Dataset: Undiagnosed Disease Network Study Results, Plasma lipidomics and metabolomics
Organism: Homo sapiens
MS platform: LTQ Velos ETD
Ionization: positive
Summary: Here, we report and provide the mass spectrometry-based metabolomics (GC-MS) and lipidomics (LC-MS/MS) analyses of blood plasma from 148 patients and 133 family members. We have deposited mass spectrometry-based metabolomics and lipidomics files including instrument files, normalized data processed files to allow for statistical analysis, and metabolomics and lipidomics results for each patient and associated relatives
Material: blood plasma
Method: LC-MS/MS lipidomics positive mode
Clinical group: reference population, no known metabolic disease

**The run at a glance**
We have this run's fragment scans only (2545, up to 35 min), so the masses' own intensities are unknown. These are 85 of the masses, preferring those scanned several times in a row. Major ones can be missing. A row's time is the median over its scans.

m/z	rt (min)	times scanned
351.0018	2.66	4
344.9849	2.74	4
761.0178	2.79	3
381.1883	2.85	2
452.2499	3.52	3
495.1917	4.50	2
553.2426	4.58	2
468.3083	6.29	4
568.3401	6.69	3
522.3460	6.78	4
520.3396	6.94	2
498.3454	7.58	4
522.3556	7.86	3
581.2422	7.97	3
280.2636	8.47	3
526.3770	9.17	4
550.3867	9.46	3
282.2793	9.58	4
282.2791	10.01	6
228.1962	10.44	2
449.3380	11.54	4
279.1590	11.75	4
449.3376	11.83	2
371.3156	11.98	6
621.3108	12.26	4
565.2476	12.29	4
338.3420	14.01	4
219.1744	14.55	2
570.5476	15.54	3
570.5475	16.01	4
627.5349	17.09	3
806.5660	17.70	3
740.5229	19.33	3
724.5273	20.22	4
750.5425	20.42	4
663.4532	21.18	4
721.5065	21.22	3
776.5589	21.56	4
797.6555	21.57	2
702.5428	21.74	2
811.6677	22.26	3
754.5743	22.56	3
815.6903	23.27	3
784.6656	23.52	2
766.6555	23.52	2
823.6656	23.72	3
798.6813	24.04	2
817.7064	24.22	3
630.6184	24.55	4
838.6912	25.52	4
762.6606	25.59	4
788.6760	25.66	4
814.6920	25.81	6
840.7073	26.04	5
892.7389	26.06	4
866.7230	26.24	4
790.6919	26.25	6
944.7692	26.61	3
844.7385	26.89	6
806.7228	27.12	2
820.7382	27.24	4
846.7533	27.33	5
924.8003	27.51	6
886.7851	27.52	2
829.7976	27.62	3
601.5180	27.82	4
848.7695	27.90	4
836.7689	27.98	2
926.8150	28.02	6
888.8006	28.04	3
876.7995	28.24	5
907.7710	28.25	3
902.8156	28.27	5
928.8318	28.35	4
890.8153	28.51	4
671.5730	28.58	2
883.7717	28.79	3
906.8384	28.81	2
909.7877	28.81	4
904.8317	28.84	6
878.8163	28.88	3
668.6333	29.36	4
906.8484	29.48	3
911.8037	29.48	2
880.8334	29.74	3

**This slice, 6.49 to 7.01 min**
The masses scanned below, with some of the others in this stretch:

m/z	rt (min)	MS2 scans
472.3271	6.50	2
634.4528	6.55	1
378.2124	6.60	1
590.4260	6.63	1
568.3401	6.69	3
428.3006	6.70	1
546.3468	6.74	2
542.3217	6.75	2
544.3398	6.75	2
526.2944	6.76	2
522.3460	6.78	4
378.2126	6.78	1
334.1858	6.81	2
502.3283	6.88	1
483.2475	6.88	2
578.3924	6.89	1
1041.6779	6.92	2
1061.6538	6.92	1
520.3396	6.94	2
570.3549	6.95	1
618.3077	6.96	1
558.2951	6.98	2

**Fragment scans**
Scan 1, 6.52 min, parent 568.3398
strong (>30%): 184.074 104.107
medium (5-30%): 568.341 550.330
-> LPC 22:6, C30H50NO7P, [M+H]+; lysophosphatidylcholine by its class-specific fragments.
Fragment ions:
- 568.341 C30H51NO7P+ precursor
- 550.330 C30H49NO6P+
- 184.074 C5H15NO4P+
- 104.107 C5H14NO+

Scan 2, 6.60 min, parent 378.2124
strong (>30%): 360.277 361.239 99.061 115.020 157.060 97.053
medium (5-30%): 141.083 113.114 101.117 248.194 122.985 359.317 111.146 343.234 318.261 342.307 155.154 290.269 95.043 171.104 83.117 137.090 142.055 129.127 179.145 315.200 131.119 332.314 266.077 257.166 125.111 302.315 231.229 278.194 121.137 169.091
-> By mass alone: 155.154 C9H19N2+, 129.127 C8H17O+. No formula scored well. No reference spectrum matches.

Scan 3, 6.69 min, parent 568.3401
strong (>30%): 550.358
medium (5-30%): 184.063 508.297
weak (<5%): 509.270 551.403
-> Ion formula probably C30H51NO7P+. This scan alone may not settle the call. Much of the strong signal is not assigned to this ion.

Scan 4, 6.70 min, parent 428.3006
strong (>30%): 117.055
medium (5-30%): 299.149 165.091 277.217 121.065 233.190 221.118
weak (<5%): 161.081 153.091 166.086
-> Ion formula C23H42NO6+; adduct and structure open. Confidence 1.00. Likely class: Benzene and substituted derivatives.
Fragment ions:
- 299.149 C15H23O6+
- 277.217 C18H29O2+
- 233.190 C16H25O+
- 221.118 C13H17O3+
- 165.091 C10H13O2+
- 161.081 C7H13O4+
- 121.065 C8H9O+
- 117.055 C5H9O3+

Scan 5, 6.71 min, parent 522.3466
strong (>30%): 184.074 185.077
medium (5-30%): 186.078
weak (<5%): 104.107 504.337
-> Tentatively the lipid LPC 18:2 (C26H50NO7P, [M+H]+). What was isolated is the M+2 isotope of that ion. Confidence 0.66.

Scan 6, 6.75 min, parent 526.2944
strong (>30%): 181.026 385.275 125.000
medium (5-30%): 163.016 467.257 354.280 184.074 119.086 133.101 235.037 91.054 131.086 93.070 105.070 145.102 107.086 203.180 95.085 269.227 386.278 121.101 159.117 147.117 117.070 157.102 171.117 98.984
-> Ion formula C27H45NO7P+; adduct and structure open. Confidence 1.00. Likely class: Glycerophospholipids.
Fragment ions:
- 467.257 C25H40O6P+
- 385.275 C25H37O3+
- 354.280 C24H36NO+
- 269.227 C20H29+
- 235.037 C8H12O6P+
- 203.180 C15H23+
- 184.074 C5H15NO4P+
- 181.026 C5H10O5P+
- 171.117 C13H15+
- 163.016 C5H8O4P+
- 159.117 C12H15+
- 157.102 C12H13+
- 147.117 C11H15+
- 145.102 C11H13+
- 133.101 C10H13+
- 131.086 C10H11+
- 125.000 C2H6O4P+
- 121.101 C9H13+
- 119.086 C9H11+
- 117.070 C9H9+
- 107.086 C8H11+
- 105.070 C8H9+
- 98.984 H4O4P+
- 95.085 C7H11+
- 93.070 C7H9+
- 91.054 C7H7+

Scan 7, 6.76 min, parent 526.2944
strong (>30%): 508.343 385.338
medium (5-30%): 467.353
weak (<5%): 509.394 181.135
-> Ion formula C27H45NO7P+; adduct and structure open. This scan alone may not settle the call.

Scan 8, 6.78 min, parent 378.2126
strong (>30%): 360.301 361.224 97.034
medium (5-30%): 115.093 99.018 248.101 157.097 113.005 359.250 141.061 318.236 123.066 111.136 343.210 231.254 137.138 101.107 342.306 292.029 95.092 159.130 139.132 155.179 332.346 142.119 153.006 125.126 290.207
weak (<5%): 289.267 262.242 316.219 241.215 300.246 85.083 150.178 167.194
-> By mass alone: 157.097 C7H13N2O2+, 101.107 C5H13N2+. No formula scored well. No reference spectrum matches.

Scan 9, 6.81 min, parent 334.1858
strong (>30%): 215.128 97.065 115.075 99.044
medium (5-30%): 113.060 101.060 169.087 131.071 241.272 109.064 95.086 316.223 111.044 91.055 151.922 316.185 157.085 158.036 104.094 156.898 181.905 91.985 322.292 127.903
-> Likely formula C15H24O7 ([M+NH4]+, ion C15H28NO7+). This scan alone may not settle the call. Confidence 0.73.
Fragment ions:
- 215.128 C11H19O4+
- 158.036 C10H6O2+•
- 131.071 C6H11O3+
- 115.075 C6H11O2+
- 113.060 C6H9O2+
- 111.044 C6H7O2+
- 109.064 C7H9O+
- 101.060 C5H9O2+
- 99.044 C5H7O2+
- 97.065 C6H9O+
- 95.086 C7H11+
- 91.055 C7H7+

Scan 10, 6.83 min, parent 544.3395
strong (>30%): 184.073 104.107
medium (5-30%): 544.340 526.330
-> lysophosphatidylcholine; LPC 20:4; C28H50NO7P; [M+H]+.
Fragment ions:
- 544.340 C28H51NO7P+ precursor
- 526.330 C28H49NO6P+
- 184.073 C5H15NO4P+
- 104.107 C5H14NO+

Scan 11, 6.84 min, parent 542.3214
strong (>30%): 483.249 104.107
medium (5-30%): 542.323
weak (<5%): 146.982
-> Likely formula C26H50NO7P ([M+Na]+, ion C26H50NNaO7P+). Confidence 0.99. Likely class: Glycerophospholipids.
Fragment ions:
- 542.323 C26H50NNaO7P+ precursor
- 483.249 C23H41NaO7P+
- 146.982 C2H5NaO4P+
- 104.107 C5H14NO+

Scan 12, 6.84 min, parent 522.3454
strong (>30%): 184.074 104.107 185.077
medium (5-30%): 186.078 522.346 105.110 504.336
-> Tentatively the lipid LPC 18:2 (C26H50NO7P, [M+H]+). What was isolated is the M+2 isotope of that ion. Confidence 0.66.

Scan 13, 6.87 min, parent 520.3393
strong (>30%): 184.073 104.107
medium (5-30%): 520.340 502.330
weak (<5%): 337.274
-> lysophosphatidylcholine; LPC 18:2; C26H50NO7P; [M+H]+.
Fragment ions:
- 520.340 C26H51NO7P+ precursor
- 502.330 C26H49NO6P+
- 184.073 C5H15NO4P+
- 104.107 C5H14NO+

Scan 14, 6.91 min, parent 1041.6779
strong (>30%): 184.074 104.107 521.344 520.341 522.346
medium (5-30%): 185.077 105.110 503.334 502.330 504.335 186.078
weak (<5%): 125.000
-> Ion formula probably C52H101N2O14P2+. What was isolated is the M+2 isotope of that ion. Confidence 0.75.

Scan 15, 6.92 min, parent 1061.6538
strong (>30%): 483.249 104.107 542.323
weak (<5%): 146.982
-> Appears at about the same time as scan 13, and the two masses fit one molecule, C26H50NO7P, as [M+H]+ there and [2M+Na]+ here. So this ion is probably C52H100N2NaO14P2+.
Fragment ions:
- 146.982 C2H5NaO4P+
- 104.107 C5H14NO+

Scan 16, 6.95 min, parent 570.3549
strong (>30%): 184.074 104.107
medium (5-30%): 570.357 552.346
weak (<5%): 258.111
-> Level 3: LPC 22:5 | C30H52NO7P | [M+H]+.
Fragment ions:
- 570.357 C30H53NO7P+ precursor
- 552.346 C30H51NO6P+
- 184.074 C5H15NO4P+
- 104.107 C5H14NO+

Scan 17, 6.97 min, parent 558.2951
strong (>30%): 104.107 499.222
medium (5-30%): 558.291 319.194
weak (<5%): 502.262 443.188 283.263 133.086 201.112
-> Elutes with scan 13, and together they fit one molecule, C26H50NO7P, as [M+H]+ there and [M+K]+ here. Tentatively the lipid LPC 18:2 (C26H50NO7P, [M+K]+). This ion alone may not settle the call. Confidence 0.65.
Fragment ions:
- 558.291 C26H50KNO7P+ precursor
- 499.222 C23H41KO7P+
- 283.263 C18H35O2+
- 201.112 C10H17O4+
- 104.107 C5H14NO+

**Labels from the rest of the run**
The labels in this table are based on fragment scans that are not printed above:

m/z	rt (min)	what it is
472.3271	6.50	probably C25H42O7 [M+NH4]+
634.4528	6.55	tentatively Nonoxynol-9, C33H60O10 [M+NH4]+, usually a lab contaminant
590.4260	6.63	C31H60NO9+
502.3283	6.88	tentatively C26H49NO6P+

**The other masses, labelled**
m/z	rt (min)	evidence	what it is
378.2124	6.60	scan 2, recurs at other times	unknown (perhaps background, or a peak's tail)
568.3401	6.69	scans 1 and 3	LPC 22:6, C30H50NO7P [M+H]+
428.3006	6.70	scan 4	C23H42NO6+
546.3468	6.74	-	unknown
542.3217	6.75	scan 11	probably C26H50NO7P [M+Na]+
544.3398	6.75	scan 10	LPC 20:4, C28H50NO7P [M+H]+
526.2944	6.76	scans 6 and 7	C27H45NO7P+
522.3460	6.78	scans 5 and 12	perhaps an isotope peak of C26H51NO7P+
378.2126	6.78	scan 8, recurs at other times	unknown (perhaps background, or a peak's tail)
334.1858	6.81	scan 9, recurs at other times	probably C15H24O7 [M+NH4]+ (perhaps background, or a peak's tail)
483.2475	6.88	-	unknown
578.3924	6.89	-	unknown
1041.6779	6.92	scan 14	perhaps an isotope peak of C52H101N2O14P2+
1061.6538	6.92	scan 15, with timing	probably [2M+Na]+ of the molecule that gives 520.3396 (LPC 18:2)
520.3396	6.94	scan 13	LPC 18:2, C26H50NO7P [M+H]+
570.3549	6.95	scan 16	LPC 22:5, C30H52NO7P [M+H]+
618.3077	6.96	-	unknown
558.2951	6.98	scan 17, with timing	probably [M+K]+ of the molecule that gives 520.3396 (LPC 18:2)

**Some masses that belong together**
- At 6.94 min, 3 masses probably come from one molecule, LPC 18:2 (C26H50NO7P): 520.3396 [M+H]+, 558.2951 [M+K]+ and 1061.6538 [2M+Na]+.